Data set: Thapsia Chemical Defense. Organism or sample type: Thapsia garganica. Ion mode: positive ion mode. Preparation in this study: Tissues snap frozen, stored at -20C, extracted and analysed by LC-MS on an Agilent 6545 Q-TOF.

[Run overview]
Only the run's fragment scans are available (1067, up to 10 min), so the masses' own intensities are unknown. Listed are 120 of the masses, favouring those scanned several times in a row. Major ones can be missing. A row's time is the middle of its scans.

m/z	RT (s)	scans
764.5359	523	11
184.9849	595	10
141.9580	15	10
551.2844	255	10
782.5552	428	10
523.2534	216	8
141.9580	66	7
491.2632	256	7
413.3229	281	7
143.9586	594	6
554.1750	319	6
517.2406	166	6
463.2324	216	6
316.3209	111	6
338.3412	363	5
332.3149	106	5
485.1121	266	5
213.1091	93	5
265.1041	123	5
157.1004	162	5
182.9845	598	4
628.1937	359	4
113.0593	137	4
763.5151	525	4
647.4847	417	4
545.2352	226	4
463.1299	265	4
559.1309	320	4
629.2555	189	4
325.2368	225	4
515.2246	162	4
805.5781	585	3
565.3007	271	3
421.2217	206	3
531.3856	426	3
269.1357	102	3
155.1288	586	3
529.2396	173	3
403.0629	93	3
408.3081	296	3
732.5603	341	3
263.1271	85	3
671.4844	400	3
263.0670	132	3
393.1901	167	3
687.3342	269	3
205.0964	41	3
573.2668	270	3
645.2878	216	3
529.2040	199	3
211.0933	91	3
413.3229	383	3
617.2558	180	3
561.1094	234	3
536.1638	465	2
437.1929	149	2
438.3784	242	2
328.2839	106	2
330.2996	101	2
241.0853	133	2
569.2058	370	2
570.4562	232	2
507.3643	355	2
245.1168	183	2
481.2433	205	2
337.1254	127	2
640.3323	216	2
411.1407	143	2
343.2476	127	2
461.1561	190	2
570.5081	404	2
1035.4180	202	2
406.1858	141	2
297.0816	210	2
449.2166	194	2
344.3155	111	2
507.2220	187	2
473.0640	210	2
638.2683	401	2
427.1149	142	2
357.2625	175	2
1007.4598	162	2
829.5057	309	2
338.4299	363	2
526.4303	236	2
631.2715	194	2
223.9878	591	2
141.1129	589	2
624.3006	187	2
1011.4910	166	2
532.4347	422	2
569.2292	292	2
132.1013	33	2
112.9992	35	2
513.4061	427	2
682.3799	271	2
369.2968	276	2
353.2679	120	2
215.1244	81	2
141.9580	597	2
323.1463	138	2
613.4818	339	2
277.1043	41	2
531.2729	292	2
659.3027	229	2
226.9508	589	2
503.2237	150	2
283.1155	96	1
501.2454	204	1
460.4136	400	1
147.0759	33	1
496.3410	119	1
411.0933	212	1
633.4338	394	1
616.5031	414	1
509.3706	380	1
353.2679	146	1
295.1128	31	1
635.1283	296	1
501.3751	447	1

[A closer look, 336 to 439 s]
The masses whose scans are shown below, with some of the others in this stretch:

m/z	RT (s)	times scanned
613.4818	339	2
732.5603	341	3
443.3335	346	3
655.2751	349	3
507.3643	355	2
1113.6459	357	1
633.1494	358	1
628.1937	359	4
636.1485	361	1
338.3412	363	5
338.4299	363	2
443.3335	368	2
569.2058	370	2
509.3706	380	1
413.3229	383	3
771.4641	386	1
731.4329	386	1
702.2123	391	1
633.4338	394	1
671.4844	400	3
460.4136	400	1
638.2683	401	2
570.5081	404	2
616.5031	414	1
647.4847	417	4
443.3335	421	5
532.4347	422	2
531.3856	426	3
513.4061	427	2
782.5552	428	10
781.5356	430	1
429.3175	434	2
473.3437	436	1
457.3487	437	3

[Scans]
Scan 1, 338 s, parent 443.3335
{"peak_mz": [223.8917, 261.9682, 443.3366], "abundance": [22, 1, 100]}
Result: Tentative composition C23H48NaO6+. A better scan would help confirm this.

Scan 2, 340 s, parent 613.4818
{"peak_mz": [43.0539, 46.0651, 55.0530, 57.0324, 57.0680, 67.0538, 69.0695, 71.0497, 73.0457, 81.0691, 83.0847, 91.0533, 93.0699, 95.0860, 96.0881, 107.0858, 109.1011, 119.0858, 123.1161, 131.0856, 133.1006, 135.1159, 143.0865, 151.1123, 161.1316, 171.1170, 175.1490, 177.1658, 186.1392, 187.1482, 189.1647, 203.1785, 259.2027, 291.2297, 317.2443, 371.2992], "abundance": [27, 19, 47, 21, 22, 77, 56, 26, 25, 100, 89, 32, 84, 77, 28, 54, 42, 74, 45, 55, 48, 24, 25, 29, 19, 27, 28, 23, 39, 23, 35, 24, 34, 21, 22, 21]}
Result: Ion C39H65O5+, likely [M+H]+ of C39H64O5; structure open. Estimated probability 0.95. Class: Glycerolipids.
Peak formulas, by exact mass:
  317.2443: C21H33O2+
  291.2297: C19H31O2+
  203.1785: C15H23+
  187.1482: C14H19+
  186.1392: C14H18+•
  171.1170: C13H15+
  161.1316: C12H17+
  151.1123: C10H15O+
  135.1159: C10H15+
  133.1006: C10H13+
  131.0856: C10H11+
  123.1161: C9H15+
  119.0858: C9H11+
  109.1011: C8H13+
  107.0858: C8H11+
  95.0860: C7H11+
  93.0699: C7H9+
  91.0533: C7H7+
  83.0847: C6H11+
  81.0691: C6H9+
  71.0497: C4H7O+
  69.0695: C5H9+
  67.0538: C5H7+
  57.0324: C3H5O+
  55.0530: C4H7+
  43.0539: C3H7+

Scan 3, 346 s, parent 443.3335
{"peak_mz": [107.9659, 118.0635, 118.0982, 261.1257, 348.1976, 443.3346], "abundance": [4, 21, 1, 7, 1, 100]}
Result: Tentative composition C23H48NaO6+. A better scan would help confirm this.

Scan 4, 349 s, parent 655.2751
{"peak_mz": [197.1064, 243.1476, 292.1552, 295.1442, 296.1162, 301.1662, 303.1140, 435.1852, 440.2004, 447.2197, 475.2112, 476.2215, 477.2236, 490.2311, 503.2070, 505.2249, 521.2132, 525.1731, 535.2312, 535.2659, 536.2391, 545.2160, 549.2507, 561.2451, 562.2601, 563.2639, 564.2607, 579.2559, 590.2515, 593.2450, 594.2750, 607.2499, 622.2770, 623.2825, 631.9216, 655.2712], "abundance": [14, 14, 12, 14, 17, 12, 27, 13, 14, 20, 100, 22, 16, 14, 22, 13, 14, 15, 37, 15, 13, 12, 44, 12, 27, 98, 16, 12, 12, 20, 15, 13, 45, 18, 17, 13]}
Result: Tentative composition C36H39N4O8+. Estimated probability 0.54.
Peak formulas, by exact mass:
  655.2712: precursor
  607.2499: C35H35N4O6+ (CH4O2 lost)
  525.1731: C29H25N4O6+
  490.2311: C28H32N3O5+
  476.2215: C32H30NO3+
  475.2112: C30H27N4O2+
  435.1852: C20H27N4O7+
  301.1662: C16H21N4O2+
  296.1162: C20H14N3+
  295.1442: C18H19N2O2+
  292.1552: C16H22NO4+
  243.1476: C15H19N2O+
  197.1064: C13H13N2+

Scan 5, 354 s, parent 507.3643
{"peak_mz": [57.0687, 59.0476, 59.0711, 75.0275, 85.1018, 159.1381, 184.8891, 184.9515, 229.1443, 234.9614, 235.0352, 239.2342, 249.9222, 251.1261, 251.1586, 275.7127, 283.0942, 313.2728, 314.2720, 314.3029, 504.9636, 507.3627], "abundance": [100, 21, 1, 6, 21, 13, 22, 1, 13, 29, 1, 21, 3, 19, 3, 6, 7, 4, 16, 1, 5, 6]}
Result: Tentative composition C28H52NaO6+.
Peak formulas, by exact mass:
  507.3627: precursor
  313.2728: C19H37O3+
  229.1443: C12H21O4+
  159.1381: C9H19O2+
  85.1018: C6H13+
  57.0687: C4H9+

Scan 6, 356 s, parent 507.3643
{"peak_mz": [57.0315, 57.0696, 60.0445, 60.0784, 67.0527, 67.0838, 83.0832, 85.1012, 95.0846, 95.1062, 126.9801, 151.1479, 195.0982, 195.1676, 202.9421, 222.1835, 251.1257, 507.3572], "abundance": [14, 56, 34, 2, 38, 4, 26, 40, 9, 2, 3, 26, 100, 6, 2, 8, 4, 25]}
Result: Tentative composition C28H52NaO6+.
Peak formulas, by exact mass:
  195.0982: C9H16NaO3+
  151.1479: C11H19+
  95.0846: C7H11+
  85.1012: C6H13+
  57.0696: C4H9+

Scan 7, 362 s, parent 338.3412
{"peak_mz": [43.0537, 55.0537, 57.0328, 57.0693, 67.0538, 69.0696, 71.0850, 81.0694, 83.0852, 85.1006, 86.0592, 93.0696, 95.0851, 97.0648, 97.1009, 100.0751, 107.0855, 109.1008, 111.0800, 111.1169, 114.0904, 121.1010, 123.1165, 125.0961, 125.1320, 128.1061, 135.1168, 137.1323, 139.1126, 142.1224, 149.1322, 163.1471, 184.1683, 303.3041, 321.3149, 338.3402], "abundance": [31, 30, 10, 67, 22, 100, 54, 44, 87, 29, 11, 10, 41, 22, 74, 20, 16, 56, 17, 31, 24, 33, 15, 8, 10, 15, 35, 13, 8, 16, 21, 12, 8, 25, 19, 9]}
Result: Ion C22H44NO+, likely [M+H]+ of C22H43NO; structure open. Estimated probability 0.93. Class: Fatty Acyls.
Peak formulas, by exact mass:
  338.3402: precursor
  321.3149: C22H41O+ (NH3 lost)
  303.3041: C22H39+ (H2O + NH3 lost)
  184.1683: C11H22NO+
  163.1471: C12H19+
  149.1322: C11H17+
  142.1224: C8H16NO+
  137.1323: C10H17+
  135.1168: C10H15+
  128.1061: C7H14NO+
  125.1320: C9H17+
  125.0961: C8H13O+
  123.1165: C9H15+
  121.1010: C9H13+
  114.0904: C6H12NO+
  111.1169: C8H15+
  111.0800: C7H11O+
  109.1008: C8H13+
  107.0855: C8H11+
  100.0751: C5H10NO+
  97.1009: C7H13+
  97.0648: C6H9O+
  95.0851: C7H11+
  93.0696: C7H9+
  86.0592: C4H8NO+
  85.1006: C6H13+
  83.0852: C6H11+
  81.0694: C6H9+
  71.0850: C5H11+
  69.0696: C5H9+
  67.0538: C5H7+
  57.0693: C4H9+
  57.0328: C3H5O+
  55.0537: C4H7+
  43.0537: C3H7+

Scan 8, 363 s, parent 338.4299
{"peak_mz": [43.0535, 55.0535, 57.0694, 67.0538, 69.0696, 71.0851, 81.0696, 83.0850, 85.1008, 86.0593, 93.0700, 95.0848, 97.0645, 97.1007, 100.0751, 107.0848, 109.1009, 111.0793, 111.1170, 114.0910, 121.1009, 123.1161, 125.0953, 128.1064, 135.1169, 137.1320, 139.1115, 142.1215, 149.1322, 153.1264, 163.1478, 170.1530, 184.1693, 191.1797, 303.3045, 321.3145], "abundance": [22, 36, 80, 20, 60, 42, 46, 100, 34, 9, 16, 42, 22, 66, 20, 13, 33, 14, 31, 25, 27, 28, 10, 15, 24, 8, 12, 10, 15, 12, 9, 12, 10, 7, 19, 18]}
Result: By mass alone: 137.1320 C10H17+, 135.1169 C10H15+, 123.1161 C9H15+, 121.1009 C9H13+, 111.1170 C8H15+, 109.1009 C8H13+, 107.0848 C8H11+, 97.1007 C7H13+, 95.0848 C7H11+, 93.0700 C7H9+, 86.0593 C4H8NO+, 85.1008 C6H13+, 83.0850 C6H11+, 81.0696 C6H9+, 71.0851 C5H11+, 69.0696 C5H9+, 67.0538 C5H7+, 57.0694 C4H9+, 55.0535 C4H7+, 43.0535 C3H7+. Formula: undetermined. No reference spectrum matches.

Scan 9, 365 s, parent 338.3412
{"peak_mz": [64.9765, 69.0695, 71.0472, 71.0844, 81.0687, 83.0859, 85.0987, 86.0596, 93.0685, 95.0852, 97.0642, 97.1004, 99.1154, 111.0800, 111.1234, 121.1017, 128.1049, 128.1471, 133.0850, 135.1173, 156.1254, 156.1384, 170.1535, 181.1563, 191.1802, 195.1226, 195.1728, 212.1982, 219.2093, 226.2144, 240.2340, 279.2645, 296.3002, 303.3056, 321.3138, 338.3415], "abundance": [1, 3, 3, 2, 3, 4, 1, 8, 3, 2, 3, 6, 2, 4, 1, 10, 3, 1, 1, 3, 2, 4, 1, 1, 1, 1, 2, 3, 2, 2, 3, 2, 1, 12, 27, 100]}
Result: Tentatively the lipid FA 22:1 amide (C22H43NO, [M+H]+). Estimated probability 0.55.
Peak formulas, by exact mass:
  338.3415: precursor
  321.3138: C22H41O+ (NH3 lost)
  303.3056: C22H39+ (H2O + NH3 lost)
  226.2144: C14H28NO+
  195.1728: C13H23O+
  170.1535: C10H20NO+
  156.1384: C9H18NO+
  135.1173: C10H15+
  121.1017: C9H13+
  111.0800: C7H11O+
  99.1154: C7H15+
  97.1004: C7H13+
  97.0642: C6H9O+
  95.0852: C7H11+
  93.0685: C7H9+
  86.0596: C4H8NO+
  83.0859: C6H11+
  81.0687: C6H9+
  71.0844: C5H11+
  69.0695: C5H9+

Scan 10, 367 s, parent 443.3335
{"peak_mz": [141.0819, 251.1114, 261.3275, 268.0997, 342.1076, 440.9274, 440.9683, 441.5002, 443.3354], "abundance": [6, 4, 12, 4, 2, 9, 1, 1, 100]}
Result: Tentative composition C23H48NaO6+. A better scan would help confirm this.

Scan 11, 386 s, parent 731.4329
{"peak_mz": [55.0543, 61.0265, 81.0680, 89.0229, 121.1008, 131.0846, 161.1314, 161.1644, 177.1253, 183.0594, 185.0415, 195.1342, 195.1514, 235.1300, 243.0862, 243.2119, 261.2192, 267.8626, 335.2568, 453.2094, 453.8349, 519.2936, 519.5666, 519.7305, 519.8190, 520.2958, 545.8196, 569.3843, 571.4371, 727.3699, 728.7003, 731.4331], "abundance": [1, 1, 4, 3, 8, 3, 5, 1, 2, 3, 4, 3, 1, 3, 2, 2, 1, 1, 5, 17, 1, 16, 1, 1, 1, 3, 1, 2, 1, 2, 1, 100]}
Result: By mass alone: 131.0846 C10H11+, 121.1008 C9H13+, 89.0229 C3H5O3+, 55.0543 C4H7+. Formula candidates: C39H64NaO11+, score 0.13. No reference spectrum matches.

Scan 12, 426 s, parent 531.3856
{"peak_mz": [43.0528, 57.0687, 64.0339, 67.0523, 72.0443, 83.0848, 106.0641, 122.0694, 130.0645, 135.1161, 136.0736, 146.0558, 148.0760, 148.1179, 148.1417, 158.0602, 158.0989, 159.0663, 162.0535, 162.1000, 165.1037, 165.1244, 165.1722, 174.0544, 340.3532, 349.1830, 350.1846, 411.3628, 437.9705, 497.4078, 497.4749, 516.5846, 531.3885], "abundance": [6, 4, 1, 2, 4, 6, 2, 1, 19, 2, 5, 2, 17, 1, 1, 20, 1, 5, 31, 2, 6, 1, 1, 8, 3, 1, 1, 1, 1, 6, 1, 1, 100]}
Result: Tentative composition C27H56NaO8+. Another ion of the same compound would help confirm this.

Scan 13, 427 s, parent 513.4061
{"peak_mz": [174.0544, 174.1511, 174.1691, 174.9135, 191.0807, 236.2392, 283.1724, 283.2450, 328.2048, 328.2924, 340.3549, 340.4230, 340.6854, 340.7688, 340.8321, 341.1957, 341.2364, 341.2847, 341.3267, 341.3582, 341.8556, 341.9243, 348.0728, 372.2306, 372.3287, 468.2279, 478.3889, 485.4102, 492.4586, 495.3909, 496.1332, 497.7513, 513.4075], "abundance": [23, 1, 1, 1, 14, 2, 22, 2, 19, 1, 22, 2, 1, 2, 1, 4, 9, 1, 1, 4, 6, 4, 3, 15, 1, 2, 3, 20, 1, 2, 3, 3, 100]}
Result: Ion C32H53N2O3+, likely [M+H]+ of C32H52N2O3; structure open. A better scan would help confirm this. Estimated probability 0.84.
Peak formulas, by exact mass:
  513.4075: precursor
  495.3909: C32H51N2O2+ (H2O lost)
  485.4102: C31H53N2O2+ (CO lost)
  478.3889: C32H50N2O+•
  341.2847: C24H37O+
  341.2364: C22H31NO2+•
  341.1957: C21H27NO3+•
  340.3549: C22H46NO+
  328.2048: C21H28O3+•
  191.0807: C10H11N2O2+
  174.0544: C10H8NO2+

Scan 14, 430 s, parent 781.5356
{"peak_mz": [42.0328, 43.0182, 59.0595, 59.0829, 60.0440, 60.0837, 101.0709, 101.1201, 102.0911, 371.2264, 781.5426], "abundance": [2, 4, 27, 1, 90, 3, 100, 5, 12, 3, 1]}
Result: By mass alone: 101.0709 C4H9N2O+, 60.0440 C2H6NO+, 59.0595 C2H7N2+. Formula: undetermined. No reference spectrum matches.

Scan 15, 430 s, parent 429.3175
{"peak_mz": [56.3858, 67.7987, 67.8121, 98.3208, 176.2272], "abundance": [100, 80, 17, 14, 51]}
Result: Tentative composition C22H46NaO6+. A better scan would help confirm this.

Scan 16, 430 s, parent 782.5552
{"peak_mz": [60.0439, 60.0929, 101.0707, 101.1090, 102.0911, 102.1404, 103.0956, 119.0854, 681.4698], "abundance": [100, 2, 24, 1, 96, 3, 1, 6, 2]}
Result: By mass alone: 119.0854 C9H11+, 101.0707 C4H9N2O+, 60.0439 C2H6NO+. Formula: undetermined. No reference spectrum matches.

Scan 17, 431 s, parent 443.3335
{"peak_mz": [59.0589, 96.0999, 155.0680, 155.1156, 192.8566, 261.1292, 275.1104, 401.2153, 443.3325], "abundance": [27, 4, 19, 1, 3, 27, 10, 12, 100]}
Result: Tentative composition C23H48NaO6+. A better scan would help confirm this.

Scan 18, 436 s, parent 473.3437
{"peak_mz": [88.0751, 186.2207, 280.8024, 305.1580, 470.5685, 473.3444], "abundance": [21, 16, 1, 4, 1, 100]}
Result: Tentative composition C24H50NaO7+. A better scan would help confirm this.

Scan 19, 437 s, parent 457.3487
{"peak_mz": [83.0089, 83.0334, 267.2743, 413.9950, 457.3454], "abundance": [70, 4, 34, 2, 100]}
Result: Tentative composition C24H50NaO6+. A better scan would help confirm this.

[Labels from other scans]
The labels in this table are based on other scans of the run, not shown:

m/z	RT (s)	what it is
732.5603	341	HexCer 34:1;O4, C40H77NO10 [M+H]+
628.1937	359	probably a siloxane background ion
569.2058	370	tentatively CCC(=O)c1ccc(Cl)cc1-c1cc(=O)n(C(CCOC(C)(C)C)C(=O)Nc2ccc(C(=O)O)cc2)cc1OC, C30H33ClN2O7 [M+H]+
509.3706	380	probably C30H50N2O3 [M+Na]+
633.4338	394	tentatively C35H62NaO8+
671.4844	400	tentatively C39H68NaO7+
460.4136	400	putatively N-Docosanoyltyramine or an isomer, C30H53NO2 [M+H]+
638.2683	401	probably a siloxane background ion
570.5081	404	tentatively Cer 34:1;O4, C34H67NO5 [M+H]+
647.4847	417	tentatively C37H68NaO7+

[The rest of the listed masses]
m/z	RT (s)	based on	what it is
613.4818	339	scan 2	probably C39H64O5 [M+H]+
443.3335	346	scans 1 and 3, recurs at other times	tentatively C23H48NaO6+ (perhaps background, or a peak's tail)
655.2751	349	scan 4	tentatively C36H39N4O8+
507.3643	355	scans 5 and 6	tentatively C28H52NaO6+
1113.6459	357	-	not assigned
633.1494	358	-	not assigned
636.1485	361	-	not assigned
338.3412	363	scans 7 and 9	tentatively FA 22:1 amide, C22H43NO [M+H]+, usually a lab contaminant
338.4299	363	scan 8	not assigned
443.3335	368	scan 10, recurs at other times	tentatively C23H48NaO6+ (perhaps background, or a peak's tail)
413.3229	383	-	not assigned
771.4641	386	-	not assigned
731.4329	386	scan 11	not assigned
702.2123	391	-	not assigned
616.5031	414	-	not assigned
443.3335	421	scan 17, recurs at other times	tentatively C23H48NaO6+ (perhaps background, or a peak's tail)
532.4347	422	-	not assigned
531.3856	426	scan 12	tentatively C27H56NaO8+
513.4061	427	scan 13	probably C32H52N2O3 [M+H]+
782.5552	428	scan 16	not assigned
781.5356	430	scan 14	not assigned
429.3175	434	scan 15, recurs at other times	tentatively C22H46NaO6+ (perhaps background, or a peak's tail)
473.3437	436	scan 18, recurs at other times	tentatively C24H50NaO7+ (perhaps background, or a peak's tail)
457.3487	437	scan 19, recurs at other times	tentatively C24H50NaO6+ (perhaps background, or a peak's tail)